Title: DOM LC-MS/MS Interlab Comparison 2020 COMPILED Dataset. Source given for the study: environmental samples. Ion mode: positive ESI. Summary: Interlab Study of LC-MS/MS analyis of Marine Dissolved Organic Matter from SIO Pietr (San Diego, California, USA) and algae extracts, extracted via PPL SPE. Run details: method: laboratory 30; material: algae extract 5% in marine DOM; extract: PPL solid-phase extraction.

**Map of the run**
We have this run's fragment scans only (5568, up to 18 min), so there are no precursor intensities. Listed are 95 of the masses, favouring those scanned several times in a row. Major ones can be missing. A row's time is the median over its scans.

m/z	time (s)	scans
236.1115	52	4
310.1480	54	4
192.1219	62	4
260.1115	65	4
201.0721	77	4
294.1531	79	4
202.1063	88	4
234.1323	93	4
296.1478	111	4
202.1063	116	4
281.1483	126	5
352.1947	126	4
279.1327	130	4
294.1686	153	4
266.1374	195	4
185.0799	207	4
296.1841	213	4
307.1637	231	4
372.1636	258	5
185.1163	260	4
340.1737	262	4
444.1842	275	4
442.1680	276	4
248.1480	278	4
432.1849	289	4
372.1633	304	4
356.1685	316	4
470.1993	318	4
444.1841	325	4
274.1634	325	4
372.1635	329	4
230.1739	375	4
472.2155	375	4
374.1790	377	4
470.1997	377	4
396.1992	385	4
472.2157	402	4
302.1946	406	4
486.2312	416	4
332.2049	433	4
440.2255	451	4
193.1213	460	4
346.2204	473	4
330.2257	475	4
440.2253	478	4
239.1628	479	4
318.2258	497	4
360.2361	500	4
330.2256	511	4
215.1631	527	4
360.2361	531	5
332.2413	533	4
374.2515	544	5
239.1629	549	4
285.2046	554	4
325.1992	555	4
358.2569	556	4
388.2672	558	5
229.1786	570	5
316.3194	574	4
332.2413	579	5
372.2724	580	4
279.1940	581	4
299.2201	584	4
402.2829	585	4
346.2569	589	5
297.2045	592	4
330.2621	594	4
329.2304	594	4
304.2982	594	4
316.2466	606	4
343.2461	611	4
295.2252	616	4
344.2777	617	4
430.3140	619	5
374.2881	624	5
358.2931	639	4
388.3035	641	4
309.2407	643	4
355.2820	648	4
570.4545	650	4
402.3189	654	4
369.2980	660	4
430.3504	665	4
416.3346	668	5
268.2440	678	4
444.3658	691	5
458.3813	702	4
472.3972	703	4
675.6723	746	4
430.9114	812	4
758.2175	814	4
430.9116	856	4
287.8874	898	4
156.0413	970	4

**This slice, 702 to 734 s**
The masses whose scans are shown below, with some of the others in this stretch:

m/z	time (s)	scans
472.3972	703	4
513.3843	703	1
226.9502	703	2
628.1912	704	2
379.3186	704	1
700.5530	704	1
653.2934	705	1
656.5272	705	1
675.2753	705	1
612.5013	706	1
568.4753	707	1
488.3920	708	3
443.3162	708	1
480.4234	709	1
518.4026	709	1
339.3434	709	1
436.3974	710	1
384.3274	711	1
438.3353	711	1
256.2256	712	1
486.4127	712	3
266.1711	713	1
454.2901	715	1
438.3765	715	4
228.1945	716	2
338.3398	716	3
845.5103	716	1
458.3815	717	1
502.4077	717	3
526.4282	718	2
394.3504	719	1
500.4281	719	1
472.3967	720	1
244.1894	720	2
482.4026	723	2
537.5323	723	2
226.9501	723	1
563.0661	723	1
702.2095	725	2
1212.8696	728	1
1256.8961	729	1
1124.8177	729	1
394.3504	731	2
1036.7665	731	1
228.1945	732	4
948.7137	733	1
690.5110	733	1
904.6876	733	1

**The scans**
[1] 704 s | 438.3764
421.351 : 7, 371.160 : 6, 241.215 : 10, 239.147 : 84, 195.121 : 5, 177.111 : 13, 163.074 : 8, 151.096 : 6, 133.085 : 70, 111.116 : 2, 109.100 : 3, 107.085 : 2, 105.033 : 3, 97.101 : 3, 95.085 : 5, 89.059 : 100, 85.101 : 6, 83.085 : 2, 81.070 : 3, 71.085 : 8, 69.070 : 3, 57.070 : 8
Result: Fragment formulas: 239.147 C10H23O6+, 71.085 C5H11+, 57.070 C4H9+. C23H52NO6+; most likely C23H48O6 as [M+NH4]+. No structure assigned. Likely class: Organooxygen compounds.
Possible structures for C23H48O6 [M+NH4]+ (probability):
- 22% 2-[2-[2-[2-(2-tridecoxyethoxy)ethoxy]ethoxy]ethoxy]ethanol, CCCCCCCCCCCCCOCCOCCOCCOCCOCCO
- 5% CCCCCCCCCCCC(C)OCCOCCOCCOCCOCCO (in silico)
- 73% something else

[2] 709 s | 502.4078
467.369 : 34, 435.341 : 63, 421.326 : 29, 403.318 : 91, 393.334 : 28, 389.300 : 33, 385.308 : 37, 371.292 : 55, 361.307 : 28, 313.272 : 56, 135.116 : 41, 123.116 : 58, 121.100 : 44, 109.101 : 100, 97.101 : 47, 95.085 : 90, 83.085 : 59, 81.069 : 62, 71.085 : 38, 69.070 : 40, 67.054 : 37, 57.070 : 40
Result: Fragment formulas: 403.318 C26H43O3+, 123.116 C9H15+, 109.101 C8H13+, 95.085 C7H11+, 83.085 C6H11+, 81.069 C6H9+. C28H56NO6+; most likely C28H52O6 as [M+NH4]+. No structure assigned.

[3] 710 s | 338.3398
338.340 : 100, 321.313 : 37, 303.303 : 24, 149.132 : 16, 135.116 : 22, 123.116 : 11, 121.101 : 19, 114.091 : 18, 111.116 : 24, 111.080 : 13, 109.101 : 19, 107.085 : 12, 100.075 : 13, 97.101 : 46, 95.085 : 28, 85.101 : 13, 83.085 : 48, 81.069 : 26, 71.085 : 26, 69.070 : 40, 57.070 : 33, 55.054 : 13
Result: Assigned product ions: 321.313 C22H41O+, 97.101 C7H13+, 95.085 C7H11+, 83.085 C6H11+, 69.070 C5H9+, 57.070 C4H9+. Ion formula C22H44NO+; adduct and structure open.

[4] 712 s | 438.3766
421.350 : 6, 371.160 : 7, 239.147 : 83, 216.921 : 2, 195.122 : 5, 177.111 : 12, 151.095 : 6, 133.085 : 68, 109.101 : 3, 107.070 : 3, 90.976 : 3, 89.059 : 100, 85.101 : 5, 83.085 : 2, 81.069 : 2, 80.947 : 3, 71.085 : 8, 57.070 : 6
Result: Assigned product ions: 421.350 C23H49O6+, 239.147 C10H23O6+, 71.085 C5H11+, 57.070 C4H9+. C23H52NO6+; most likely C23H48O6 as [M+NH4]+. No structure assigned. Likely class: Organooxygen compounds.
Possible structures for C23H48O6 [M+NH4]+ (probability):
- 22% 2-[2-[2-[2-(2-tridecoxyethoxy)ethoxy]ethoxy]ethoxy]ethanol, CCCCCCCCCCCCCOCCOCCOCCOCCOCCO
- 5% CCCCCCCCCCCC(C)OCCOCCOCCOCCOCCO (in silico)
- 73% something else

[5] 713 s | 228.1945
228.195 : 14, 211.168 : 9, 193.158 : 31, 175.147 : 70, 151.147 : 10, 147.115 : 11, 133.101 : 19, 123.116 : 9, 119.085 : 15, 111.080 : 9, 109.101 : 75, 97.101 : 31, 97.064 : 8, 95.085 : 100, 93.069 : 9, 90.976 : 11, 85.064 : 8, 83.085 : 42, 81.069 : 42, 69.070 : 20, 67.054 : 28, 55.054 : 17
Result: Assigned product ions: 193.158 C13H21O+, 175.147 C13H19+, 109.101 C8H13+, 95.085 C7H11+, 83.085 C6H11+, 81.069 C6H9+. Ion formula C13H26NO2+; adduct and structure open.

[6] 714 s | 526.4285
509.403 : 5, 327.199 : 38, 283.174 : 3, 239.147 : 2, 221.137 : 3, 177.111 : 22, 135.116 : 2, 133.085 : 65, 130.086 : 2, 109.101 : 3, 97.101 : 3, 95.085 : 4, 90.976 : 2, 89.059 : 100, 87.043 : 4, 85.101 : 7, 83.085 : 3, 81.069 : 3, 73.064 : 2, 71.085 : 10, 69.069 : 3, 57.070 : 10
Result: Fragments: 327.199 C14H31O8+, 71.085 C5H11+, 57.070 C4H9+. C27H60NO8+; most likely C27H56O8 as [M+NH4]+. No structure assigned.
Possible structures for C27H56O8 [M+NH4]+ (probability):
- 19% CCCCCCCCCCCCCOCCOCCOCCOCCOCCOCCOCCO
- 10% CCCCCCCCCCCC(C)OCCOCCOCCOCCOCCOCCOCCO (in silico)
- 71% something else

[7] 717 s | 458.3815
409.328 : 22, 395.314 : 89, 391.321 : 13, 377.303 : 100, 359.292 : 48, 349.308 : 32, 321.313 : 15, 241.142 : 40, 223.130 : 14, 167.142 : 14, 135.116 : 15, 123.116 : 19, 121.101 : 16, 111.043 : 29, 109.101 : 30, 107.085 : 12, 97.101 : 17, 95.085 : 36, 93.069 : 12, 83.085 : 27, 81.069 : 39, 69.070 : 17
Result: Fragment formulas: 395.314 C24H43O4+, 377.303 C24H41O3+, 359.292 C24H39O2+, 241.142 C13H21O4+. C26H52NO5+; most likely C26H48O5 as [M+NH4]+. No structure assigned.

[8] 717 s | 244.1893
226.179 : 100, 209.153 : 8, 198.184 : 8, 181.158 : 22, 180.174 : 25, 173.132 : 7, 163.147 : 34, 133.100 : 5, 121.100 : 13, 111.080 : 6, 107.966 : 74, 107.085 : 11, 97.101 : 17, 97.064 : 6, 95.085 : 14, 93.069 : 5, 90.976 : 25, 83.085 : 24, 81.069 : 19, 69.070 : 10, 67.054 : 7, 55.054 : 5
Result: Peaks explained: 226.179 C13H24NO2+, 180.174 C12H22N+, 163.147 C12H19+, 83.085 C6H11+. C13H26NO3+; most likely C13H25NO3 as [M+H]+. No structure assigned.
Possible structures for C13H25NO3 [M+H]+ (probability):
- 12% 13-amino-13-oxotridecanoic acid, NC(=O)CCCCCCCCCCCC(=O)O (in silico)
- 88% something else

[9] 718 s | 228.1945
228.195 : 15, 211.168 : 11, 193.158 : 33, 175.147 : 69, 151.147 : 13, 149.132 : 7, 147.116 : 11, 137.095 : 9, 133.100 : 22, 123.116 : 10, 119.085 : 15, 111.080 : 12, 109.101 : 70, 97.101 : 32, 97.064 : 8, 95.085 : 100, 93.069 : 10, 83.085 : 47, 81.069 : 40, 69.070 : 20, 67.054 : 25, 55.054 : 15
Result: Peaks explained: 193.158 C13H21O+, 175.147 C13H19+, 109.101 C8H13+, 95.085 C7H11+, 83.085 C6H11+, 81.069 C6H9+. Ion formula C13H26NO2+; adduct and structure open.

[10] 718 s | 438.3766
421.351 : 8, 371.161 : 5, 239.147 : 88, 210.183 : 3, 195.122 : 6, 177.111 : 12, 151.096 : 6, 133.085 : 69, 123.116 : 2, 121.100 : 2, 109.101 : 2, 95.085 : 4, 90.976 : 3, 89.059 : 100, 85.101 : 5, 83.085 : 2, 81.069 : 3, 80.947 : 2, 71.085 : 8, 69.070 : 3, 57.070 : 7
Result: Fragment formulas: 421.351 C23H49O6+, 239.147 C10H23O6+, 71.085 C5H11+, 57.070 C4H9+. C23H52NO6+; most likely C23H48O6 as [M+NH4]+. No structure assigned.
Possible structures for C23H48O6 [M+NH4]+ (probability):
- 22% 2-[2-[2-[2-(2-tridecoxyethoxy)ethoxy]ethoxy]ethoxy]ethanol, CCCCCCCCCCCCCOCCOCCOCCOCCOCCO
- 5% CCCCCCCCCCCC(C)OCCOCCOCCOCCOCCO (in silico)
- 73% something else

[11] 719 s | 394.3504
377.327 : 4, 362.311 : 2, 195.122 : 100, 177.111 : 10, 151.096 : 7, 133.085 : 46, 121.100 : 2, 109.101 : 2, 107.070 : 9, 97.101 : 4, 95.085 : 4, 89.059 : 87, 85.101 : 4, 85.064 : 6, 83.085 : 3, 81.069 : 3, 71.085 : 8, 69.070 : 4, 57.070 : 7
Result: Peaks explained: 195.122 C8H19O5+, 107.070 C4H11O3+. C21H48NO5+; most likely C21H44O5 as [M+NH4]+. No structure assigned.
Possible structures for C21H44O5 [M+NH4]+ (probability):
- 13% 2-[2-[2-(2-tridecoxyethoxy)ethoxy]ethoxy]ethanol, CCCCCCCCCCCCCOCCOCCOCCOCCO
- 6% 2-[2-[2-(2-tridecan-7-yloxyethoxy)ethoxy]ethoxy]ethanol, CCCCCCC(CCCCCC)OCCOCCOCCOCCO
- 4% CCCCCCCCCCCC(C)OCCOCCOCCOCCO (in silico)
- 77% something else

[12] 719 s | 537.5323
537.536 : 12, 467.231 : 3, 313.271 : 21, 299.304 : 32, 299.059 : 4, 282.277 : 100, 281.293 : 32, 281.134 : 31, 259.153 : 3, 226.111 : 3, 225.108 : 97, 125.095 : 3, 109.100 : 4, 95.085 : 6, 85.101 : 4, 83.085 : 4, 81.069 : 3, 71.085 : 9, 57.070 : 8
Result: Fragments: 282.277 C18H36NO+, 281.293 C18H37N2+. C34H69N2O2+; most likely C34H68N2O2 as [M+H]+. No structure assigned.
Possible structures for C34H68N2O2 [M+H]+ (probability):
- 39% N-[2-(hexadecanoylamino)ethyl]hexadecanamide, CCCCCCCCCCCCCCCC(=O)NCCNC(=O)CCCCCCCCCCCCCCC
- 61% something else

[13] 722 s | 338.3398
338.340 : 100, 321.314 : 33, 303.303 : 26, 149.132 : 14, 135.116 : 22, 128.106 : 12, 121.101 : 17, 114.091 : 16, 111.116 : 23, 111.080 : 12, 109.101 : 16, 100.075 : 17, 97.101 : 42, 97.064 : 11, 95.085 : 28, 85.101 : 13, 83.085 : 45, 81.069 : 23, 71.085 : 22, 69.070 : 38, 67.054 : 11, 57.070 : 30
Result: Assigned ions: 321.314 C22H41O+, 97.101 C7H13+, 83.085 C6H11+, 69.070 C5H9+. FA 22:1 amide, C22H43NO, [M+H]+ (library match).

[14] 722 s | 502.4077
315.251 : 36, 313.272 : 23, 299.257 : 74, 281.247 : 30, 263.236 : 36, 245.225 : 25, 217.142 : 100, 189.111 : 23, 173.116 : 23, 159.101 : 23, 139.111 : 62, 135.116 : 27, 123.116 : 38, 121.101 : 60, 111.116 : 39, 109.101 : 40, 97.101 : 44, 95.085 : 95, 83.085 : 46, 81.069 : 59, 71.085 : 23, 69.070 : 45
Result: Ion formula C28H56NO6+; adduct and structure open.

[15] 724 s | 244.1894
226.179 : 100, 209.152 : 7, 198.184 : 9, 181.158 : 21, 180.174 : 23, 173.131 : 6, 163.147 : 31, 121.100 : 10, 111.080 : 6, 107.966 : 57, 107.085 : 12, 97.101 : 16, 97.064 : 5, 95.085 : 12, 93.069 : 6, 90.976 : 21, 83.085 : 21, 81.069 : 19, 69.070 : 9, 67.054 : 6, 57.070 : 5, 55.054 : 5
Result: C13H26NO3+; most likely C13H25NO3 as [M+H]+. No structure assigned. Likely class: Fatty Acyls.
Possible structures for C13H25NO3 [M+H]+ (probability):
- 21% 13-amino-13-oxotridecanoic acid, NC(=O)CCCCCCCCCCCC(=O)O (in silico)
- 79% something else

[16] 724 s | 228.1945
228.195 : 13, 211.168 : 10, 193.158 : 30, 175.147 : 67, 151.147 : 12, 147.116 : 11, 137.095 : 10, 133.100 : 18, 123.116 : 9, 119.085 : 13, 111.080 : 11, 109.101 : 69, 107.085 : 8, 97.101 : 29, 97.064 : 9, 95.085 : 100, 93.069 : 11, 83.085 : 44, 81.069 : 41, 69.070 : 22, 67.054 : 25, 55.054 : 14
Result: Peaks explained: 193.158 C13H21O+, 175.147 C13H19+, 109.101 C8H13+, 95.085 C7H11+, 83.085 C6H11+, 81.069 C6H9+. Ion formula C13H26NO2+; adduct and structure open.

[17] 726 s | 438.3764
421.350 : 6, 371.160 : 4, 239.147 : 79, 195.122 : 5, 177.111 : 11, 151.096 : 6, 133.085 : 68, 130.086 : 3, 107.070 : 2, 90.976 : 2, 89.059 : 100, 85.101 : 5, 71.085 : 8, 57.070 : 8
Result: Assigned ions: 239.147 C10H23O6+, 71.085 C5H11+. C23H52NO6+; most likely C23H48O6 as [M+NH4]+. No structure assigned. Likely class: Organooxygen compounds.
Possible structures for C23H48O6 [M+NH4]+ (probability):
- 22% 2-[2-[2-[2-(2-tridecoxyethoxy)ethoxy]ethoxy]ethoxy]ethanol, CCCCCCCCCCCCCOCCOCCOCCOCCOCCO
- 5% CCCCCCCCCCCC(C)OCCOCCOCCOCCOCCO (in silico)
- 73% something else

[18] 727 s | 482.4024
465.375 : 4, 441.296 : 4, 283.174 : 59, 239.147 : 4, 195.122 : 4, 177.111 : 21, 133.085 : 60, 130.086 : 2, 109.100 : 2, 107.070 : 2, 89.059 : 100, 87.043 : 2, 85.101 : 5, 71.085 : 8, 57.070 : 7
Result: Fragment formulas: 283.174 C12H27O7+, 71.085 C5H11+, 57.070 C4H9+. C25H56NO7+; most likely C25H52O7 as [M+NH4]+. No structure assigned.
Possible structures for C25H52O7 [M+NH4]+ (probability):
- 28% CCCCCCCCCCCCCOCCOCCOCCOCCOCCOCCO
- 6% CCCCCCCCCCCC(C)OCCOCCOCCOCCOCCOCCO (in silico)
- 66% something else

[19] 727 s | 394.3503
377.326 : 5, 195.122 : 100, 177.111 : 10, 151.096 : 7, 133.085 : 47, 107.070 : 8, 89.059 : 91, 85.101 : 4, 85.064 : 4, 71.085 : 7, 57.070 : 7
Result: C21H48NO5+; most likely C21H44O5 as [M+NH4]+. No structure assigned.
Possible structures for C21H44O5 [M+NH4]+ (probability):
- 13% 2-[2-[2-(2-tridecoxyethoxy)ethoxy]ethoxy]ethanol, CCCCCCCCCCCCCOCCOCCOCCOCCO
- 6% 2-[2-[2-(2-tridecan-7-yloxyethoxy)ethoxy]ethoxy]ethanol, CCCCCCC(CCCCCC)OCCOCCOCCOCCO
- 4% CCCCCCCCCCCC(C)OCCOCCOCCOCCO (in silico)
- 77% something else

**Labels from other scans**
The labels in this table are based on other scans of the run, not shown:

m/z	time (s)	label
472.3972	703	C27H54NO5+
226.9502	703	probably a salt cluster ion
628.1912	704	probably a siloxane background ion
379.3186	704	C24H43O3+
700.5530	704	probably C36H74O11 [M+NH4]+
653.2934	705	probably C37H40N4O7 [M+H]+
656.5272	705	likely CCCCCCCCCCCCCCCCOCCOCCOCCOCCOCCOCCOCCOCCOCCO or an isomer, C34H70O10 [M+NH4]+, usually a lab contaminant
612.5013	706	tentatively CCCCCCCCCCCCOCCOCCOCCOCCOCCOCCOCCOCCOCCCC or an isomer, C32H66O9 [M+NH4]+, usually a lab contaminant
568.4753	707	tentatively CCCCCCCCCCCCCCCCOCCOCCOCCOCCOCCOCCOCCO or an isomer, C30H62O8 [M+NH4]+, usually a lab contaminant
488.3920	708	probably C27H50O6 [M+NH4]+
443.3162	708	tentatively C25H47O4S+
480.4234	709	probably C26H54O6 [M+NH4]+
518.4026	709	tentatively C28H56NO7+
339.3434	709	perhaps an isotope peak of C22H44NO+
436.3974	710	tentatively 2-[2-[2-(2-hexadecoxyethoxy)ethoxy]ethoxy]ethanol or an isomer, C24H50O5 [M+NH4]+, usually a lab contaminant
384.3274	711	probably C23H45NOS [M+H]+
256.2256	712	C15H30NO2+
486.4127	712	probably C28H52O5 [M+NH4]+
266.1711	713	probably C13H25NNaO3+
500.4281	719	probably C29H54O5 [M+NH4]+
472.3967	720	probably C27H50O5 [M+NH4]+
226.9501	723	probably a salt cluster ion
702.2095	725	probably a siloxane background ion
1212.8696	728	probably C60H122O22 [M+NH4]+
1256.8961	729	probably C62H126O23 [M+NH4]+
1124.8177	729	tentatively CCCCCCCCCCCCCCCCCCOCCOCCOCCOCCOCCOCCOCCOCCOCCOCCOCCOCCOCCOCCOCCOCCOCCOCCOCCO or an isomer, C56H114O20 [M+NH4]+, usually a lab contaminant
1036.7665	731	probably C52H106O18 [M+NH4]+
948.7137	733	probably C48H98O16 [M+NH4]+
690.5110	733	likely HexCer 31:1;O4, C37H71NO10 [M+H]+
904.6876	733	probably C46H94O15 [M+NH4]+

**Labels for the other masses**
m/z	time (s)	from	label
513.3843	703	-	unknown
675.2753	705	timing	probably [M+Na]+ of the molecule that gives 653.2934 (C37H40N4O7)
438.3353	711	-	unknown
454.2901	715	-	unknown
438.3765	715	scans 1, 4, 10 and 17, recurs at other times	probably C23H48O6 [M+NH4]+ (perhaps background, or a peak's tail)
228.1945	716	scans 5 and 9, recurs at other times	C13H26NO2+ (perhaps background, or a peak's tail)
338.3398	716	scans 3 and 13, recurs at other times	putatively FA 22:1 amide, C22H43NO [M+H]+, usually a lab contaminant (perhaps background, or a peak's tail)
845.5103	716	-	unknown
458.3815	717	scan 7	probably C26H48O5 [M+NH4]+
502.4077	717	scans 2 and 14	probably C28H52O6 [M+NH4]+
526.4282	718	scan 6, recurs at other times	probably C27H56O8 [M+NH4]+ (perhaps background, or a peak's tail)
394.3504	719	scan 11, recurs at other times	probably C21H44O5 [M+NH4]+ (perhaps background, or a peak's tail)
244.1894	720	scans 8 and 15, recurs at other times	probably C13H25NO3 [M+H]+ (perhaps background, or a peak's tail)
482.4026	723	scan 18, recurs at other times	probably C25H52O7 [M+NH4]+ (perhaps background, or a peak's tail)
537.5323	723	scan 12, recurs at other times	probably C34H68N2O2 [M+H]+ (perhaps background, or a peak's tail)
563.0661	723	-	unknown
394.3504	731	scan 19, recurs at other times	probably C21H44O5 [M+NH4]+ (perhaps background, or a peak's tail)
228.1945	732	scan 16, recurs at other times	C13H26NO2+ (perhaps background, or a peak's tail)

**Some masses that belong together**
- At 705 s, 2 masses probably come from one molecule, C37H40N4O7: 653.2934 [M+H]+ and 675.2753 [M+Na]+.